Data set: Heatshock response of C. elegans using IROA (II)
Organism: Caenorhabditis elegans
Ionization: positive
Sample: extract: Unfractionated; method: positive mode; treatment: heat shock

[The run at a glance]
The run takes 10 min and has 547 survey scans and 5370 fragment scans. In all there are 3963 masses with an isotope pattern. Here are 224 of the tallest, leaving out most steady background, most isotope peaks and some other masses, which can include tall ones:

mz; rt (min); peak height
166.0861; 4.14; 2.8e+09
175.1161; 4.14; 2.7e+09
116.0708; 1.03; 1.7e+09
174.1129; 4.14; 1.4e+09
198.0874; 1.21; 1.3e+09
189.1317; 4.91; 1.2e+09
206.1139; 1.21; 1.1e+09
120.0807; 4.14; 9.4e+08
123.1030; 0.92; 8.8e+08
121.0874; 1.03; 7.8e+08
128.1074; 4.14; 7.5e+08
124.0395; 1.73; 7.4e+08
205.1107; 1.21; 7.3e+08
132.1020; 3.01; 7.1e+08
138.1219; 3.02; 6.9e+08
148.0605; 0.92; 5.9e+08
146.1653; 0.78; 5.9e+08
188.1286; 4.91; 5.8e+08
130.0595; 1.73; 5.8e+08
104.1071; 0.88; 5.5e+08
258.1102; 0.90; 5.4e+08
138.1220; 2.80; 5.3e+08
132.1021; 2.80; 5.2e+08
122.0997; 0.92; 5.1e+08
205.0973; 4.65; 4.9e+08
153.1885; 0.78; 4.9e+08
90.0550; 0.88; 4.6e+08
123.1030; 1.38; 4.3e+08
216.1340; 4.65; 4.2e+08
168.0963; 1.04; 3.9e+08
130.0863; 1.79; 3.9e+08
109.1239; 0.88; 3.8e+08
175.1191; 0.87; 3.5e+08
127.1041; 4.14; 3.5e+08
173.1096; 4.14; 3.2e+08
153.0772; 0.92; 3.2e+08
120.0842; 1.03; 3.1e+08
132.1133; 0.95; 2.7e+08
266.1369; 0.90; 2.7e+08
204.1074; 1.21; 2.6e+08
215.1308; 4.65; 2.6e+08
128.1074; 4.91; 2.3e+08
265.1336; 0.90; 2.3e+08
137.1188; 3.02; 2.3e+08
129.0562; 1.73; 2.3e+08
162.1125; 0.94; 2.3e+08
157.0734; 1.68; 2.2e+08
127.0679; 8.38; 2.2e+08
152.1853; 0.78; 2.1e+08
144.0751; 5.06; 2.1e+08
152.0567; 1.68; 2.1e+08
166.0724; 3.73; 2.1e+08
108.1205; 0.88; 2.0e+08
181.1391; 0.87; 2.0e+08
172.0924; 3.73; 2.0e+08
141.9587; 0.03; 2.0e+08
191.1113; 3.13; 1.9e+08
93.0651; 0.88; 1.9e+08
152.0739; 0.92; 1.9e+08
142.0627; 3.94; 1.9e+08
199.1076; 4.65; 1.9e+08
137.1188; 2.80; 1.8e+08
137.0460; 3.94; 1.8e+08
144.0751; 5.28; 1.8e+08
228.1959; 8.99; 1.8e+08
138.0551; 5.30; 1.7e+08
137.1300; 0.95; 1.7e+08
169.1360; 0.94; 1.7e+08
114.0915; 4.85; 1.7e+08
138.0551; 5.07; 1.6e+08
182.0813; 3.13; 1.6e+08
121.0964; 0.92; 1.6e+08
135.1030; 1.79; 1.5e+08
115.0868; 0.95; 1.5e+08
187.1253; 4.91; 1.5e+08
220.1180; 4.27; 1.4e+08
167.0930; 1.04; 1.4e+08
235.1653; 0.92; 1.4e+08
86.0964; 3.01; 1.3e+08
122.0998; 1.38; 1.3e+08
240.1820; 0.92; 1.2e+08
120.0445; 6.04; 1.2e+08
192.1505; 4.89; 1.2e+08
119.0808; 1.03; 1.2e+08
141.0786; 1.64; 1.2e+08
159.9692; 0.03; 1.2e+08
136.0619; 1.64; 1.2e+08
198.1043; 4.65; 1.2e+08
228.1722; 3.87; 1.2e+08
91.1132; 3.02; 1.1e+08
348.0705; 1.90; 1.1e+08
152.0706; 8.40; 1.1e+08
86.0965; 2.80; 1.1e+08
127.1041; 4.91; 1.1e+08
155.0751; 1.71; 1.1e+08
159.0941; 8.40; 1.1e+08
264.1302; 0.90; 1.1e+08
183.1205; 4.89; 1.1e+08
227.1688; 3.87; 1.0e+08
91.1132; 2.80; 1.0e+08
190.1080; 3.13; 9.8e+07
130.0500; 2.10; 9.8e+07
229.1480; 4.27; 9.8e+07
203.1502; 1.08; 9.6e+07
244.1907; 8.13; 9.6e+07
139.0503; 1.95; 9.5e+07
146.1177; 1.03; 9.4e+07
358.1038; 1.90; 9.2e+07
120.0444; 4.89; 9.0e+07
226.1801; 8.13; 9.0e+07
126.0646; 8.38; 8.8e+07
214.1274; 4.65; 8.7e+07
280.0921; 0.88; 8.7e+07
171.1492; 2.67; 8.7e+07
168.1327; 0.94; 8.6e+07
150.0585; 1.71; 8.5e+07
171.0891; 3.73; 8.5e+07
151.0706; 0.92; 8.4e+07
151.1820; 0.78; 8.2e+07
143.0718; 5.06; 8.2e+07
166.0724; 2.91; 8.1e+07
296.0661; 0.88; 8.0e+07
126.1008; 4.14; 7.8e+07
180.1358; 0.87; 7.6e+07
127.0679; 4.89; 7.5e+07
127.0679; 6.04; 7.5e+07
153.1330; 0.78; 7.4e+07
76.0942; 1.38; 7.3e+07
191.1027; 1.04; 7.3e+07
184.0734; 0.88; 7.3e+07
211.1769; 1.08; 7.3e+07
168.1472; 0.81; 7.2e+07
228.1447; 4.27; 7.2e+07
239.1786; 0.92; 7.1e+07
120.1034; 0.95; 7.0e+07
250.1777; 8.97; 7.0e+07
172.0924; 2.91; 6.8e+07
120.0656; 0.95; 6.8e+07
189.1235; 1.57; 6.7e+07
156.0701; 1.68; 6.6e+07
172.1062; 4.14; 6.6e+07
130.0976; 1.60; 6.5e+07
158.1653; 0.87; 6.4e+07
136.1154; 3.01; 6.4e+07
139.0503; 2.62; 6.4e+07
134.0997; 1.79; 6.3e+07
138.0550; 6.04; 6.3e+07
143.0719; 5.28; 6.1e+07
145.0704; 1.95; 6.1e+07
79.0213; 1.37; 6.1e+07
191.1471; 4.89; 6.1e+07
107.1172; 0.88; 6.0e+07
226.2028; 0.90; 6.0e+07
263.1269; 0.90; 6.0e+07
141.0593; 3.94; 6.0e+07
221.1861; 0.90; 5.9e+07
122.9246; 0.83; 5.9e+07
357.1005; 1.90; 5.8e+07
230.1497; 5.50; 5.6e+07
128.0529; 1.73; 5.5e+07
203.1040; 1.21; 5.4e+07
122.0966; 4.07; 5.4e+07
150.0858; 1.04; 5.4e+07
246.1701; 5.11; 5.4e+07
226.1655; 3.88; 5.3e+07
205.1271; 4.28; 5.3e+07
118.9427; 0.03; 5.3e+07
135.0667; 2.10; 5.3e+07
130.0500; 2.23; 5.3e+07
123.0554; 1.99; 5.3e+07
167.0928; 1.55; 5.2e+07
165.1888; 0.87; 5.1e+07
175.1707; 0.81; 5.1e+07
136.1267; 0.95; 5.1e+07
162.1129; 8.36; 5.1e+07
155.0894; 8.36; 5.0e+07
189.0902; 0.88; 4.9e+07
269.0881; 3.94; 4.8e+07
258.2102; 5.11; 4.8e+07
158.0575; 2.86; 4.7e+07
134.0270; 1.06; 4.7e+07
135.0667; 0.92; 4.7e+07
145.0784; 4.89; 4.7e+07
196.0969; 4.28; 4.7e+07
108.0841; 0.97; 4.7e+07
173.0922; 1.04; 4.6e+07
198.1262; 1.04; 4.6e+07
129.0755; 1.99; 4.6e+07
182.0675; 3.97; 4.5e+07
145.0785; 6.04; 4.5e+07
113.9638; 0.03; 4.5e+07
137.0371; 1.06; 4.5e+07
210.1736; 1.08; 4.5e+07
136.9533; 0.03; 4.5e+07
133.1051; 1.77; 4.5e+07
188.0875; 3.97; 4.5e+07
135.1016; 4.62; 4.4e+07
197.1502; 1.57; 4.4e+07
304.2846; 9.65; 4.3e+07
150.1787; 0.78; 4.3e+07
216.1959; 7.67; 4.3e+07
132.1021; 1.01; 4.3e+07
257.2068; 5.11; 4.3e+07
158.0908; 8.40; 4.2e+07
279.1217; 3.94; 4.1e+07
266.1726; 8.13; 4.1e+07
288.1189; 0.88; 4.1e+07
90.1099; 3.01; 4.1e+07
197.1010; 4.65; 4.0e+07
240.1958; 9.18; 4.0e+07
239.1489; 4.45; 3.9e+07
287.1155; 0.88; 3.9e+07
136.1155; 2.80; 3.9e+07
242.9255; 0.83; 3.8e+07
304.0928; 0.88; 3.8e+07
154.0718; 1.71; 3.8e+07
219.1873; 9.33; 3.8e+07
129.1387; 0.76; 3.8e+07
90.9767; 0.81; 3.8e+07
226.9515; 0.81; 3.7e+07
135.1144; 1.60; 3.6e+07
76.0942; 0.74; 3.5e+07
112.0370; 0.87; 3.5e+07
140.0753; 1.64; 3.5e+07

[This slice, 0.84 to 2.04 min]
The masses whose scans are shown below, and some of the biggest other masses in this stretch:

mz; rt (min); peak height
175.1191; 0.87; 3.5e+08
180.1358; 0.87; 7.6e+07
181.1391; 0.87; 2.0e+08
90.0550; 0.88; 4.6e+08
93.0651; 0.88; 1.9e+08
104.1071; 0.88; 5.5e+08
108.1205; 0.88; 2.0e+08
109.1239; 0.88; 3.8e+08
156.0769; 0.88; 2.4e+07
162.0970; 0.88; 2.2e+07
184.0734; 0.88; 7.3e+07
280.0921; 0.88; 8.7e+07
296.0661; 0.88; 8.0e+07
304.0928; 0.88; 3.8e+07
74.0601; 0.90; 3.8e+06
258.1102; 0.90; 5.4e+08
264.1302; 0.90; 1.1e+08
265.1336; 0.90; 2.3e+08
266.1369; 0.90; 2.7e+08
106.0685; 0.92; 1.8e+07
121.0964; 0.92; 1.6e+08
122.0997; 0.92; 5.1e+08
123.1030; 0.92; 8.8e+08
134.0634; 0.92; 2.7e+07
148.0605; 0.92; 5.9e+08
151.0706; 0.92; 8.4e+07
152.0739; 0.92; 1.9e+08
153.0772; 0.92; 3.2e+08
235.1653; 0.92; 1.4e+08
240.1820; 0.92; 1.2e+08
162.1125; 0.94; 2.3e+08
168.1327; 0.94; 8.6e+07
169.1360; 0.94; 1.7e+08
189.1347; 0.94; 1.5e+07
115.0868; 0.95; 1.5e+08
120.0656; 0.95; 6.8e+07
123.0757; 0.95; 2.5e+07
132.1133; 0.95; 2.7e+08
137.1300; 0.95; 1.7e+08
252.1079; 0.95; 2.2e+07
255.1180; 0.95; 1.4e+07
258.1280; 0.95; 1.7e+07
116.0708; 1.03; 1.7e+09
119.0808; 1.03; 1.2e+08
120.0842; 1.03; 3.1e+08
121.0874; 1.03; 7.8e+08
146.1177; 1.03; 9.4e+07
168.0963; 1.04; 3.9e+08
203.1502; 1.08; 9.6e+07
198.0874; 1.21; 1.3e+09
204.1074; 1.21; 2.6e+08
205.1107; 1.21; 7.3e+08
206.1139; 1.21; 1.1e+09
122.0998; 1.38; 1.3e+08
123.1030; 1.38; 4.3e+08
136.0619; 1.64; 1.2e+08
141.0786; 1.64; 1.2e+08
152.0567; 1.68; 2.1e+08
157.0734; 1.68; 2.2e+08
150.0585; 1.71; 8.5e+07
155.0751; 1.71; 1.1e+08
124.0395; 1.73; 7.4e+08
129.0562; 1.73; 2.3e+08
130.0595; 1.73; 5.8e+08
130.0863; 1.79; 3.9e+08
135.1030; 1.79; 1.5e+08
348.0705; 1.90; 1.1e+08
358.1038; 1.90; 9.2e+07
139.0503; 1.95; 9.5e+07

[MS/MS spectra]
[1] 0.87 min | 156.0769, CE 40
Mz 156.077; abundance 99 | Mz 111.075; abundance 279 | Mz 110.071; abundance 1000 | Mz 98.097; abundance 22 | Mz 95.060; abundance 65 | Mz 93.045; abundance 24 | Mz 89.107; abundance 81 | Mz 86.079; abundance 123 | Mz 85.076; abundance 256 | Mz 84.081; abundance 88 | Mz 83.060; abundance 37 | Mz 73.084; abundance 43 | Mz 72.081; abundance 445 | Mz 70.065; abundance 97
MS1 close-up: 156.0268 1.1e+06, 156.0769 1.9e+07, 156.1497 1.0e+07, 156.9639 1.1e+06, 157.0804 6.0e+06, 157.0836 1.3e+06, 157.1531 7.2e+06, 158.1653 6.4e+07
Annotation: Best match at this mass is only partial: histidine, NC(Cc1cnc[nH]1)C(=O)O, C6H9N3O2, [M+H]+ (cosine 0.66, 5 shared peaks). No confident formula. Mass differences fit CH2O2 to 110.071. Fragments with one fitting formula: 110.071 C5H8N3+, 95.060 C5H7N2+, 85.076 C4H9N2+, 84.081 C5H10N+, 72.081 C4H10N+, 70.065 C4H8N+. Possible markers: 110.071 (histidine immonium).

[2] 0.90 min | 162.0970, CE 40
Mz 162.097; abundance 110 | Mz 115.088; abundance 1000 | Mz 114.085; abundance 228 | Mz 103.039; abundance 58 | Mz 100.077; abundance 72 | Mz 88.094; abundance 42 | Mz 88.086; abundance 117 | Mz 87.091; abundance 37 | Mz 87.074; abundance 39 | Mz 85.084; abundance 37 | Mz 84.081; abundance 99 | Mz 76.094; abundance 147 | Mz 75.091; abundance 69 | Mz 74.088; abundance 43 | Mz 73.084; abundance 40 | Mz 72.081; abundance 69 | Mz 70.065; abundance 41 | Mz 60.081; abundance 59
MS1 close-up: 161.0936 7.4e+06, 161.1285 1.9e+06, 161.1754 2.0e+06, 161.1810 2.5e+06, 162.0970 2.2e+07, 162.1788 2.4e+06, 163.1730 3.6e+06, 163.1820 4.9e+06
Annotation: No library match. No confident formula. Fragments with one fitting formula: 60.081 C3H10N+.

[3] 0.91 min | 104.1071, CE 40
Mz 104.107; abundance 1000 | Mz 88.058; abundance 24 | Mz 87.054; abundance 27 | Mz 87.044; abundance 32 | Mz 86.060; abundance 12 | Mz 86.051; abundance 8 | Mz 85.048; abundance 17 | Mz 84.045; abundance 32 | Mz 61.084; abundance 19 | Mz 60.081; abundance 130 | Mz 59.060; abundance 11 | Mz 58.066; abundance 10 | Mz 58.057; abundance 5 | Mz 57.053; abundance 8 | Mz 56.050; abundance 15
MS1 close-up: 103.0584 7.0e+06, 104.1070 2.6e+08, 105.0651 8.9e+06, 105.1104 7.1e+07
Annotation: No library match. No confident formula. Fragments with one fitting formula: 60.081 C3H10N+, 58.066 C3H8N+.

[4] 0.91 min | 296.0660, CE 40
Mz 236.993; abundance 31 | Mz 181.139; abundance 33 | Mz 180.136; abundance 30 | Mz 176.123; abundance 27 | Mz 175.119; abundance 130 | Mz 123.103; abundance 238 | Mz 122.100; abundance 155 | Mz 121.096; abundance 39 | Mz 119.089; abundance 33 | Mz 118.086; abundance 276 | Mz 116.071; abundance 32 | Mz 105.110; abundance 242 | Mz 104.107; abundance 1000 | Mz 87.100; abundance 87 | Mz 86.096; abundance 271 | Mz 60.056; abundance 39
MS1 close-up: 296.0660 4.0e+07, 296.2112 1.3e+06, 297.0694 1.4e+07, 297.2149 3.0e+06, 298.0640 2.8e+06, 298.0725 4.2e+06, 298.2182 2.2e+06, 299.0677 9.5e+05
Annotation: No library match. No confident formula. Fragments with one fitting formula: 118.086 C5H12NO2+, 104.107 C5H14NO+, 86.096 C5H12N+. Possible markers: 104.107 (choline), 86.096 (leucine or isoleucine immonium).

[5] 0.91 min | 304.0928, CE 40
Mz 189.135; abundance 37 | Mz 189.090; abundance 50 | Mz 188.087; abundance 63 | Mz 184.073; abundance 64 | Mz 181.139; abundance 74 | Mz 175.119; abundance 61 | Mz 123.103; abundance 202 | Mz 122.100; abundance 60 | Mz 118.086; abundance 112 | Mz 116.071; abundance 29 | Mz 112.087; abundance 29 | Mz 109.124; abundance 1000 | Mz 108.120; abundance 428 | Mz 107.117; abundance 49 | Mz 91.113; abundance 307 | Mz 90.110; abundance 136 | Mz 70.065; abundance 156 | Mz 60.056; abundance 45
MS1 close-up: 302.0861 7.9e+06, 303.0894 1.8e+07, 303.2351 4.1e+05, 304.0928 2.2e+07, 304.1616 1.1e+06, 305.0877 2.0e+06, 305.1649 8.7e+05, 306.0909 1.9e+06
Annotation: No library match. No confident formula. Fragments with one fitting formula: 118.086 C5H12NO2+, 70.065 C4H8N+. Possible markers: 70.065 (proline immonium).

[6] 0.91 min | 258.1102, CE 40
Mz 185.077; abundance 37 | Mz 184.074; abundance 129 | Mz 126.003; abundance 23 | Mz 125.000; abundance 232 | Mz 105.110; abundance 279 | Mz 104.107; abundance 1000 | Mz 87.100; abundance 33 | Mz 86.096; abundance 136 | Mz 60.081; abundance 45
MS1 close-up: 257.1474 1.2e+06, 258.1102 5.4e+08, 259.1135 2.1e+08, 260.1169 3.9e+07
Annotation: Glycero-3-phosphocholine, C8H20NO6P, [M+H]+, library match (level 2). SMILES C[N+](C)(C)CCOP(=O)([O-])OCC(O)CO. Compound class: Lipids and lipid-like molecules > Glycerophospholipids.
Peak formulas, by exact mass: 184.074 = C5H15NO4P+ (C3H6O2 lost); 125.000 = C2H6O4P+ (C6H15NO2 lost); 104.107 = C5H14NO+ (C3H7O5P lost); 86.096 = C5H12N+ (C3H9O6P lost); 60.081 = C3H10N+ (C5H11O6P lost)

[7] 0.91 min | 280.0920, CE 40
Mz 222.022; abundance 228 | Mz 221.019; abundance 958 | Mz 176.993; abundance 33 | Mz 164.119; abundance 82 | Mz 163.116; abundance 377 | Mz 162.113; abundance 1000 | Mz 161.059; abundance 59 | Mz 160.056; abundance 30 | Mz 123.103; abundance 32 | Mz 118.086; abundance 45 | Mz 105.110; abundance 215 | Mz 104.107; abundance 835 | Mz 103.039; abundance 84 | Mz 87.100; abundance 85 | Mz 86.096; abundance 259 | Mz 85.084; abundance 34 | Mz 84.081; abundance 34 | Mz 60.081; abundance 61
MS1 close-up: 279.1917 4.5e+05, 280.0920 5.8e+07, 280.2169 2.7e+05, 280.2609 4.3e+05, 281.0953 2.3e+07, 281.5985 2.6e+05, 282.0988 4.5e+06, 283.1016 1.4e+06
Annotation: Comes out with scan 6, and the two masses fit one molecule, C8H20NO6P, as [M+H]+ there and [M+Na]+ here. From this scan alone: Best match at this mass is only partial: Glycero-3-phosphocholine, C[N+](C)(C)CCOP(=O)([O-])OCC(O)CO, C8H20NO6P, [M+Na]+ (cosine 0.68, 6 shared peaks). No confident formula. Mass differences fit C3H9N to 221.019. Fragments with one fitting formula: 103.039 C4H7O3+, 86.096 C5H12N+, 60.081 C3H10N+. Possible markers: 86.096 (leucine or isoleucine immonium).

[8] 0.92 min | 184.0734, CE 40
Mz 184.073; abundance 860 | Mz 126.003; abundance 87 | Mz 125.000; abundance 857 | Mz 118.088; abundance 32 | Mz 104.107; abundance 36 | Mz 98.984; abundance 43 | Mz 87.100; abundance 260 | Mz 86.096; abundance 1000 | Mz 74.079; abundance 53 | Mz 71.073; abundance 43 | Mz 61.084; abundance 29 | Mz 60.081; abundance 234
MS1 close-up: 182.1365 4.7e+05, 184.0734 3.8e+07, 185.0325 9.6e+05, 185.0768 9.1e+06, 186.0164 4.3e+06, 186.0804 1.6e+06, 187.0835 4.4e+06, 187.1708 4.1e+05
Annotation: Appears at about the same time as scan 6, whose fragments include this mass, so it may be a piece formed before the scan. From this scan alone: Putatively Phosphocholine (C5H15NO4P, [M]+): C[N+](C)(C)CCOP(=O)(O)O. Compound class: Organic nitrogen compounds / Organonitrogen compounds.
Peak formulas, by exact mass: 184.073 = C5H15NO4P+ (precursor); 125.000 = C2H6O4P+ (C3H9N lost); 104.107 = C5H14NO+ choline; 98.984 = H4O4P+ (C5H11N lost); 86.096 = C5H12N+ (H3PO4 lost); 60.081 = C3H10N+ protonated trimethylamine

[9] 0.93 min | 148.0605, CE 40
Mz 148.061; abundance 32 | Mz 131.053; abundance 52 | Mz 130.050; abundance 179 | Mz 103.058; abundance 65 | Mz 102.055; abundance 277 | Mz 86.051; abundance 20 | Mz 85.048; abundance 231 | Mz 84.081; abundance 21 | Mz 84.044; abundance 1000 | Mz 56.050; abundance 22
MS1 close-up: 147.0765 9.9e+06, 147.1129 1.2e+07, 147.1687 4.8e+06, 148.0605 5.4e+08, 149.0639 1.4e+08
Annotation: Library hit: glutamic acid; C5H9NO4; [M+H]+; NC(CCC(=O)O)C(=O)O. Class: Organic acids and derivatives / Carboxylic acids and derivatives.
Peak formulas, by exact mass: 148.061 = C5H10NO4+ (precursor); 130.050 = C5H8NO3+ (H2O lost); 102.055 = C4H8NO2+ (CH2O2 lost); 84.044 = C4H6NO+ (CH2O2 + H2O lost); 56.050 = C3H6N+ (C2H4O4 lost)

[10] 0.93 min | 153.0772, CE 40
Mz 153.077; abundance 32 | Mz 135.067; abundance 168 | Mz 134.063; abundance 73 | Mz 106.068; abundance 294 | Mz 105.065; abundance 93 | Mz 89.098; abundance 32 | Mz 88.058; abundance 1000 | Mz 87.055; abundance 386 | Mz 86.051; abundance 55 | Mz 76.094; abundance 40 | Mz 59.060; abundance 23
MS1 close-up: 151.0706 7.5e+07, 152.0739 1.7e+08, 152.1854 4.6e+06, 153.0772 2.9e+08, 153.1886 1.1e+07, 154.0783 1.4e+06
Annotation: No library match. No confident formula. Mass differences fit H2O to 135.067. Fragments with one fitting formula: 135.067 C6H7N4+.

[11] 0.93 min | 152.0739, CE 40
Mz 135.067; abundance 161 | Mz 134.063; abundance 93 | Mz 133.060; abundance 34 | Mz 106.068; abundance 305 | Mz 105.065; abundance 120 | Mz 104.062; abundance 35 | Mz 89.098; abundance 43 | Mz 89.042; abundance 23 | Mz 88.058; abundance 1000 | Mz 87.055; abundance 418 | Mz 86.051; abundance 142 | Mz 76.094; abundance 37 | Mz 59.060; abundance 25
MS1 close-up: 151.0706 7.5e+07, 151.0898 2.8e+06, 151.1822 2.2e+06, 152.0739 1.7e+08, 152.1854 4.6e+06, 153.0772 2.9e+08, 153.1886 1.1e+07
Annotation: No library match. No confident formula. Mass differences fit CH2O2 to 106.068, CH2O2 + H2O to 88.058.

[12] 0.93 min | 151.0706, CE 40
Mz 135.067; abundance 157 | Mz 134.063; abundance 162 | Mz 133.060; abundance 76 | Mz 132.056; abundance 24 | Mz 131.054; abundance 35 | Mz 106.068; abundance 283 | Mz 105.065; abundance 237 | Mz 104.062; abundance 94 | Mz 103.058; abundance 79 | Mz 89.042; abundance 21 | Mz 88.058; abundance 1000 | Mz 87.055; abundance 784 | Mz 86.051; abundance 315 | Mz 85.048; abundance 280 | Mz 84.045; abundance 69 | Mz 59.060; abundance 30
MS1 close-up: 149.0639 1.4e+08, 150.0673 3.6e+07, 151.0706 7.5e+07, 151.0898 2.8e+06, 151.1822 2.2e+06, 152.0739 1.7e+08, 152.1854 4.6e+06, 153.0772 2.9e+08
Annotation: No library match. No confident formula. Mass differences fit CH2O2 to 105.065, CH2O2 + H2O to 87.055. Fragments with one fitting formula: 84.045 C4H6NO+.

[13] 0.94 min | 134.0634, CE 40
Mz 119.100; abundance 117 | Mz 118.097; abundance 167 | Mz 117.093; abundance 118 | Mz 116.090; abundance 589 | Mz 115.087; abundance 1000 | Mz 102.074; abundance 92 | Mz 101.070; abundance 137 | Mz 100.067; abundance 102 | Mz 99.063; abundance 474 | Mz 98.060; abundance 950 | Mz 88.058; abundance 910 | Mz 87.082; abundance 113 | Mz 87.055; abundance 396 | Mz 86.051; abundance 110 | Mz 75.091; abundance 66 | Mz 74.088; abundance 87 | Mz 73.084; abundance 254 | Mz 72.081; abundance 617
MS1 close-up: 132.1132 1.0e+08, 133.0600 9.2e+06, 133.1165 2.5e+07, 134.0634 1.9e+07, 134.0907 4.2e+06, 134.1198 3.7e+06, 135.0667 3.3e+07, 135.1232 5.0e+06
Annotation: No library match. No confident formula. Mass differences fit CH2O2 to 88.058. Fragments with one fitting formula: 72.081 C4H10N+.

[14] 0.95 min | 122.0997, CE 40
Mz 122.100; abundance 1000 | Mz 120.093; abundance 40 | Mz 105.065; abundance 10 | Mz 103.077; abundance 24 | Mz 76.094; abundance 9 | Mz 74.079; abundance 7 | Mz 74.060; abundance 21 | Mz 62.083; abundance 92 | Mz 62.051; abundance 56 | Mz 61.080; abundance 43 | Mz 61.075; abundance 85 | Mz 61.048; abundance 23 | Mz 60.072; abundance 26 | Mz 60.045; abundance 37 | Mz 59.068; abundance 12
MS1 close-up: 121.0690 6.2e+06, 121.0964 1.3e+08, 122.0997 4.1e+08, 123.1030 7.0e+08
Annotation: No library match. No confident formula.

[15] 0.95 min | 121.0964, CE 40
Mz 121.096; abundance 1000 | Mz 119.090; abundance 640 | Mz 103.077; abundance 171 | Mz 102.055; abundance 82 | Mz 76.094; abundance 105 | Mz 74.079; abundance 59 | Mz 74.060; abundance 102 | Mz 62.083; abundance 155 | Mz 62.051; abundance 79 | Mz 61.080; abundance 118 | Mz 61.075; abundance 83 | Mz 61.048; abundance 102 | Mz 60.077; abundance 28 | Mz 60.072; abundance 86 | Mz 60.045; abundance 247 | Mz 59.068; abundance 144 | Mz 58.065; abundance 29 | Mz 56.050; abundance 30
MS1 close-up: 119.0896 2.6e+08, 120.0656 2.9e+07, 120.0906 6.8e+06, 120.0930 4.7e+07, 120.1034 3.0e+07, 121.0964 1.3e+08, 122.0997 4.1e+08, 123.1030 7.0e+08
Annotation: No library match. No confident formula. Mass differences fit C2H4O2 to 61.075. Fragments with one fitting formula: 74.060 C3H8NO+, 60.045 C2H6NO+.

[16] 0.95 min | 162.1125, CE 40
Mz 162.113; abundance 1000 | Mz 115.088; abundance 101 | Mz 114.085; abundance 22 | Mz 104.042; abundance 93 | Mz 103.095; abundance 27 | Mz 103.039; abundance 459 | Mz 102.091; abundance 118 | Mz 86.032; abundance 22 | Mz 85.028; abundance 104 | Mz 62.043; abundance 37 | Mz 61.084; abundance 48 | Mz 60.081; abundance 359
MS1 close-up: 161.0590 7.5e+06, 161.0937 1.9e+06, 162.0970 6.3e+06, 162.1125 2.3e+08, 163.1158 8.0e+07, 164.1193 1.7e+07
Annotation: Neutral formula C7H15NO3 ([M+H]+); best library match Carnitine, SMILES C[N+](C)(C)CC(O)CC(=O)[O-]. Belongs to Organonitrogen compounds.
Peak formulas, by exact mass: 162.113 = C7H16NO3+ (precursor); 103.039 = C4H7O3+ (C3H9N lost); 102.091 = C5H12NO+ (C2H4O2 lost); 85.028 = C4H5O2+ acylcarnitine marker; 60.081 = C3H10N+ protonated trimethylamine

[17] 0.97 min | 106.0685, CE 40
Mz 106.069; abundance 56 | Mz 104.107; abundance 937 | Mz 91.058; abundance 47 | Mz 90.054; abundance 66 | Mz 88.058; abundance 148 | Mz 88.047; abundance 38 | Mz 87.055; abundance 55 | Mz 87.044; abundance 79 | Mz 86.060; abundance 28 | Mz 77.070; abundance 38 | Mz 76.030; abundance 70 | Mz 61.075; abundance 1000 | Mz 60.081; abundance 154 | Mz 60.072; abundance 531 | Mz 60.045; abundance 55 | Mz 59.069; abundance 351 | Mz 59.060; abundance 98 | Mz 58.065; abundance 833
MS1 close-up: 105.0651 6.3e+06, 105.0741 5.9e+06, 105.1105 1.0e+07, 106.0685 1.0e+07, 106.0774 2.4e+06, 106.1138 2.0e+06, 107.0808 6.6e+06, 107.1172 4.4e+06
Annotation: Tentative composition C4H12NS+. This spectrum alone may not be enough to confirm it. Much of the strong signal is not assigned to this ion.

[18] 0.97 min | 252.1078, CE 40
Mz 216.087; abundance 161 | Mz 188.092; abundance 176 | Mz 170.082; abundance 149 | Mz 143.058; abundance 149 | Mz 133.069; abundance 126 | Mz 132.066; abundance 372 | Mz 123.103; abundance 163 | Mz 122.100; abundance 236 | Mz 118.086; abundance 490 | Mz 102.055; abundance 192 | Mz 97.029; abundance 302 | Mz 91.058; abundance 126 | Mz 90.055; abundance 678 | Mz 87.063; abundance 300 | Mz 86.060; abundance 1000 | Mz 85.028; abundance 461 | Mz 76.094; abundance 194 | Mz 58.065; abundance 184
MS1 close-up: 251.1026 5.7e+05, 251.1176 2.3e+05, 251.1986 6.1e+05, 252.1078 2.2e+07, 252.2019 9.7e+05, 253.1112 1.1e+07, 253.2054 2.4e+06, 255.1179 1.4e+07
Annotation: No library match. No confident formula. Mass differences fit 2 H2O to 216.087, CH2O2 + H2O to 188.092, C6H10O5 to 90.055. Fragments with one fitting formula: 132.066 C5H10NO3+, 118.086 C5H12NO2+, 102.055 C4H8NO2+, 90.055 C3H8NO2+, 86.060 C4H8NO+, 85.028 C4H5O2+, 58.065 C3H8N+.

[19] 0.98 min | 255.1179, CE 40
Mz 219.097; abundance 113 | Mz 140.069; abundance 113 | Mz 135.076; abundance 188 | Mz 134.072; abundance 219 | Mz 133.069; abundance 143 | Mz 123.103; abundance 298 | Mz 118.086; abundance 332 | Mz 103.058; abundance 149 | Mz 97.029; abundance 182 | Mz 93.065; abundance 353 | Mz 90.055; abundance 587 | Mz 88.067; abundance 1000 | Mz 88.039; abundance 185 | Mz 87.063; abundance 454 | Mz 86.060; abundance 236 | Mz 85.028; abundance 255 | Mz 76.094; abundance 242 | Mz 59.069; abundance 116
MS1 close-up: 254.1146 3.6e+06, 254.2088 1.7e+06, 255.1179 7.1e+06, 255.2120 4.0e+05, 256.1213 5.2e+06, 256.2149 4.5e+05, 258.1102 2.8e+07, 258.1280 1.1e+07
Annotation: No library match. No confident formula. Mass differences fit 2 H2O to 219.097, C6H10O5 to 93.065. Fragments with one fitting formula: 118.086 C5H12NO2+, 97.029 C5H5O2+, 90.055 C3H8NO2+, 86.060 C4H8NO+, 85.028 C4H5O2+.

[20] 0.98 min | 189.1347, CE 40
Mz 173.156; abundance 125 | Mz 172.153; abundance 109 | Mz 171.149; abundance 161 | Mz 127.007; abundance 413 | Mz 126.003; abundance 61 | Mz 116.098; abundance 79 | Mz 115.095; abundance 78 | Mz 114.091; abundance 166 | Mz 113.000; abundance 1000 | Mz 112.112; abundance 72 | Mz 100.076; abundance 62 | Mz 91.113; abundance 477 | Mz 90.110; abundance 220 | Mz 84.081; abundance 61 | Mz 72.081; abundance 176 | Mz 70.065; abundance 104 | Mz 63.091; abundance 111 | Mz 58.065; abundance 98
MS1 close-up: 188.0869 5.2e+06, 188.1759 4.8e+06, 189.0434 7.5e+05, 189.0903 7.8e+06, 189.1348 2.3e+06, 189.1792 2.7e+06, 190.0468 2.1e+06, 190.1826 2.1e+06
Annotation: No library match. No confident formula. Fragments with one fitting formula: 114.091 C6H12NO+, 112.112 C7H14N+, 100.076 C5H10NO+, 84.081 C5H10N+, 72.081 C4H10N+, 70.065 C4H8N+, 58.065 C3H8N+. The spectrum may be mixed.

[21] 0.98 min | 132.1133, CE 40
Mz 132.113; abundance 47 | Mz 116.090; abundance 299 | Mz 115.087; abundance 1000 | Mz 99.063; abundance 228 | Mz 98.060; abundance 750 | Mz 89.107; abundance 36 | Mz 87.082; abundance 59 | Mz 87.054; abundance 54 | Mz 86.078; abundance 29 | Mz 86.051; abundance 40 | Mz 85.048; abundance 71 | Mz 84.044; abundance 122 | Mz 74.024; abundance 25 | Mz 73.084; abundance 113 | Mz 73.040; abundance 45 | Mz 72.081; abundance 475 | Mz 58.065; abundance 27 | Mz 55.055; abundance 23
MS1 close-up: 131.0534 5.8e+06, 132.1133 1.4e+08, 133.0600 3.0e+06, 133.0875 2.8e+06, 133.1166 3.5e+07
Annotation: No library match. No confident formula. Mass differences fit NH3 to 115.087. Fragments with one fitting formula: 115.087 C5H11N2O+, 72.081 C4H10N+.

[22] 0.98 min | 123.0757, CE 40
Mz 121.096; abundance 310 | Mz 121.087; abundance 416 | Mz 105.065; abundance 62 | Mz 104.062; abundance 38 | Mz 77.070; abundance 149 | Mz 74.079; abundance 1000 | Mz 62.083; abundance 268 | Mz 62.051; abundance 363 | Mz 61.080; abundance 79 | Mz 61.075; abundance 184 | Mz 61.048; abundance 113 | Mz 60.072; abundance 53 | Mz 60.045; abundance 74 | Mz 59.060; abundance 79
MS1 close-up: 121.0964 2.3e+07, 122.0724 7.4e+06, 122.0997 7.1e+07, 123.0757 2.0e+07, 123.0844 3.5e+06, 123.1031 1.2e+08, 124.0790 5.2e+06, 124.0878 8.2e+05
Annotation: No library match. No confident formula. Fragments with one fitting formula: 60.045 C2H6NO+. The spectrum may be mixed.

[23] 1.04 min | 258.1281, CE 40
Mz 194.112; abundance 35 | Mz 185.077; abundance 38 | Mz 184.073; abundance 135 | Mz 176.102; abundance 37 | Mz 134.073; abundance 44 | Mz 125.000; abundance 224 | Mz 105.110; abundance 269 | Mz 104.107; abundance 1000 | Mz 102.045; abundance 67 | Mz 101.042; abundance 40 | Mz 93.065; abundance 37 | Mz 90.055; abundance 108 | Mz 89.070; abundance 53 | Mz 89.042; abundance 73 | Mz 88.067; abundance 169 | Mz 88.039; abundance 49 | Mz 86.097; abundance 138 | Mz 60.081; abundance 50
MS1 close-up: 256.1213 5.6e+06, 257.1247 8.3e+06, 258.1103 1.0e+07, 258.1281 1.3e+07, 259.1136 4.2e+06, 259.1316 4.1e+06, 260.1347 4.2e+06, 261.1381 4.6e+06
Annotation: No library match. No confident formula. Fragments with one fitting formula: 104.107 C5H14NO+, 90.055 C3H8NO2+, 86.097 C5H12N+, 60.081 C3H10N+. Possible markers: 104.107 (choline).

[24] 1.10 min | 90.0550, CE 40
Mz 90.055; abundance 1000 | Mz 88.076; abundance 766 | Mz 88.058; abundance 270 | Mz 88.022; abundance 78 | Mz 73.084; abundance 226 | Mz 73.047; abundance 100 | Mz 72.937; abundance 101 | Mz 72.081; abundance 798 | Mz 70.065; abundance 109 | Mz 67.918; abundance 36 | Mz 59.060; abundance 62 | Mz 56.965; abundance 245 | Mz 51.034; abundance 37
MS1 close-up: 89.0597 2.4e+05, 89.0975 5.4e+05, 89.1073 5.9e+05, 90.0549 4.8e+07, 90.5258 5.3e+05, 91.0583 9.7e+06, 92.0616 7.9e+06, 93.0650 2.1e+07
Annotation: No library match. No confident formula.

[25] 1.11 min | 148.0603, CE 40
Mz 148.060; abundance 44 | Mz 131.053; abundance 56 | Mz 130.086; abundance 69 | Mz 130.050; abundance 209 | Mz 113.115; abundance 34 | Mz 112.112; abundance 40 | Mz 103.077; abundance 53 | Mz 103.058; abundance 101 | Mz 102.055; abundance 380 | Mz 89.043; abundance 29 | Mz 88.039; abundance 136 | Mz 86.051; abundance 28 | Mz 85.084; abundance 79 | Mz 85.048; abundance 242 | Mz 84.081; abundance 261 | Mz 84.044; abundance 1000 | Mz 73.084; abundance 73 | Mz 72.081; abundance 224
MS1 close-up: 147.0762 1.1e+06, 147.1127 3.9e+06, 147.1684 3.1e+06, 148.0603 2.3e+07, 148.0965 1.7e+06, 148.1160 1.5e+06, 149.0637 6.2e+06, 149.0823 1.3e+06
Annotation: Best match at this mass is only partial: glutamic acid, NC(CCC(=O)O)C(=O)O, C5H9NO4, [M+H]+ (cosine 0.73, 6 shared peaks). No confident formula. Mass differences fit H2O to 130.050, CH2O2 to 102.055, C2H4O2 to 88.039, CH2O2 + H2O to 84.044. Fragments with one fitting formula: 130.050 C5H8NO3+, 102.055 C4H8NO2+, 88.039 C3H6NO2+, 84.044 C4H6NO+, 72.081 C4H10N+. Possible markers: 84.044 (glutamate or glutamine fragment).

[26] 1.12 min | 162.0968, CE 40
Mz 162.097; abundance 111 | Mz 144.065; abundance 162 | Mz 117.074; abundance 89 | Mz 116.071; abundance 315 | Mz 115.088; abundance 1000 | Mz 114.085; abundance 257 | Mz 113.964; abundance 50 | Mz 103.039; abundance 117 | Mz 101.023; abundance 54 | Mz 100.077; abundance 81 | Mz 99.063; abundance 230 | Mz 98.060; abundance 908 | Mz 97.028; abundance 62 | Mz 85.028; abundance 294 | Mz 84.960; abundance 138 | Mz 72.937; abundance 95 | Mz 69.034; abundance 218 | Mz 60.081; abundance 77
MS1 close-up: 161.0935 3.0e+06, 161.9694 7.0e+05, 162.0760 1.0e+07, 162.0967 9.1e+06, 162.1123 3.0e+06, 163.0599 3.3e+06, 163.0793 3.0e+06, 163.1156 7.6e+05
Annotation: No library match. No confident formula. Fragments with one fitting formula: 60.081 C3H10N+. The spectrum may be mixed.

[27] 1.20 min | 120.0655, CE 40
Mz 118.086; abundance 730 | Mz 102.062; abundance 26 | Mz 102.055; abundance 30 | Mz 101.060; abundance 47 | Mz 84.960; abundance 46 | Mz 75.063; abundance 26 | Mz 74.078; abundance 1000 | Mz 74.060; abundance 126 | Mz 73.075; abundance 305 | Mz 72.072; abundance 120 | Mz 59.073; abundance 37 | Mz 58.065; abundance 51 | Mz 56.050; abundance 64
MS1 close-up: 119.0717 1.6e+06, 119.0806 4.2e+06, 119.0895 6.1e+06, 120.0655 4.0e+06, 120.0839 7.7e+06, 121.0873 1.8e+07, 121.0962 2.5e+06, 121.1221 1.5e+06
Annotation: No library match. No confident formula. Fragments with one fitting formula: 74.060 C3H8NO+, 58.065 C3H8N+, 56.050 C3H6N+. The spectrum may be mixed.

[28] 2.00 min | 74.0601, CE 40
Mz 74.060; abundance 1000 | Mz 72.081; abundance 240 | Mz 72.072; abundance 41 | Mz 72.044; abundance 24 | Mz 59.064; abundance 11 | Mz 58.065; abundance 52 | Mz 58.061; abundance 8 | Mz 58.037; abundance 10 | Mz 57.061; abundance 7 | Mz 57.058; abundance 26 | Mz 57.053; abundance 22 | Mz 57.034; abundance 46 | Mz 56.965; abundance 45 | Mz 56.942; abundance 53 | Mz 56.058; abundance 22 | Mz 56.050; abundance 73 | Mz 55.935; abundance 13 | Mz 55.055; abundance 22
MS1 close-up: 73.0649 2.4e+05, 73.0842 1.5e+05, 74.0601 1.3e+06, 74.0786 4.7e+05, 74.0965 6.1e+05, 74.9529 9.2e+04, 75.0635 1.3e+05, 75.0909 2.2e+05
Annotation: Ion C3H8NO+, likely [M+H]+ of C3H7NO; structure open.

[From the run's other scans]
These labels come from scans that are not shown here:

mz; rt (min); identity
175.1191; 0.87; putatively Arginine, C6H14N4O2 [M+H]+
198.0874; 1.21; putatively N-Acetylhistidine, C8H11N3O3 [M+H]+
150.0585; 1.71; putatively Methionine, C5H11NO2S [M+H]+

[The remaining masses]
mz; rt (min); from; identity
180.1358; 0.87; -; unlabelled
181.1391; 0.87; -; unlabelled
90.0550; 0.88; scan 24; unlabelled
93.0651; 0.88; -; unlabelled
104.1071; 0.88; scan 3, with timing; probably an in-source fragment of the molecule that gives 258.1102 (putatively Glycero-3-phosphocholine)
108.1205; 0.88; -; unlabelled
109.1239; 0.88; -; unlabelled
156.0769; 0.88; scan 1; unlabelled
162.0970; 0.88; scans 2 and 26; unlabelled
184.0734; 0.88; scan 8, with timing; putatively Phosphocholine, C5H15NO4P [M]+, though it may just be an in-source fragment of the molecule that gives 258.1102 (putatively Glycero-3-phosphocholine)
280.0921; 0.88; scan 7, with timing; probably [M+Na]+ of the molecule that gives 258.1102 (putatively Glycero-3-phosphocholine)
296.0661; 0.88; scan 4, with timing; probably [M+K]+ of the molecule that gives 258.1102 (putatively Glycero-3-phosphocholine)
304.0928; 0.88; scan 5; unlabelled
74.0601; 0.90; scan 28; probably C3H7NO [M+H]+
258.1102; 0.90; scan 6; putatively Glycero-3-phosphocholine, C8H20NO6P [M+H]+
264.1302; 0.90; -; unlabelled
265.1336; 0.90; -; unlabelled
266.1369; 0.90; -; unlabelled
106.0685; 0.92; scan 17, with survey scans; probably an isotope peak of 104.0707, and not the ion that its scan alone suggests
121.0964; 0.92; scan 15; unlabelled
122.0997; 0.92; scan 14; unlabelled
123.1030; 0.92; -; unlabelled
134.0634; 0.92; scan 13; unlabelled
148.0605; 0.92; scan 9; putatively glutamic acid, C5H9NO4 [M+H]+
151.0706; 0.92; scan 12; unlabelled
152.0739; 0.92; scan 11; unlabelled
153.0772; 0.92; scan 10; unlabelled
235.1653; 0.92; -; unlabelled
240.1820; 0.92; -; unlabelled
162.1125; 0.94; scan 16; putatively Carnitine, C7H15NO3 [M+H]+
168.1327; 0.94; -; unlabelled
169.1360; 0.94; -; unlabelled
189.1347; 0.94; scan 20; unlabelled
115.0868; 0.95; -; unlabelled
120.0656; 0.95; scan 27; unlabelled
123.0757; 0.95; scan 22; unlabelled
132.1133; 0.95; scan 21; unlabelled
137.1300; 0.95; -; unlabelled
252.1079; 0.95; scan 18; unlabelled
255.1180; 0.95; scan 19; unlabelled
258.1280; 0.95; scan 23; unlabelled
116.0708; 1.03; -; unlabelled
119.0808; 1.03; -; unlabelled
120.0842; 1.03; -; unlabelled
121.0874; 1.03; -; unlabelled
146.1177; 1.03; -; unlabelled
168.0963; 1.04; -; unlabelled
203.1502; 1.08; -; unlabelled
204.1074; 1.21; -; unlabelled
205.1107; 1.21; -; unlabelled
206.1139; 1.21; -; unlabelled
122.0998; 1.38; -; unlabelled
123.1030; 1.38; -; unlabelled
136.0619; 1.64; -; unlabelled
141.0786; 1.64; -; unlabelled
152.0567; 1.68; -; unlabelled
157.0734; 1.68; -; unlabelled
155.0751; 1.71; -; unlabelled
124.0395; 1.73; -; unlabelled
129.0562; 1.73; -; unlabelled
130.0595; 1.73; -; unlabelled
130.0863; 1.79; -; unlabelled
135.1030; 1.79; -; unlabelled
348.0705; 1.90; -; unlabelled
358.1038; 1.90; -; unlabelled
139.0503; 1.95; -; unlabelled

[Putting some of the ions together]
- At 0.90 min, 4 masses probably come from one molecule, putatively Glycero-3-phosphocholine (C8H20NO6P): 258.1102 [M+H]+, 280.0921 [M+Na]+, 296.0661 [M+K]+ and 104.1071 fragment.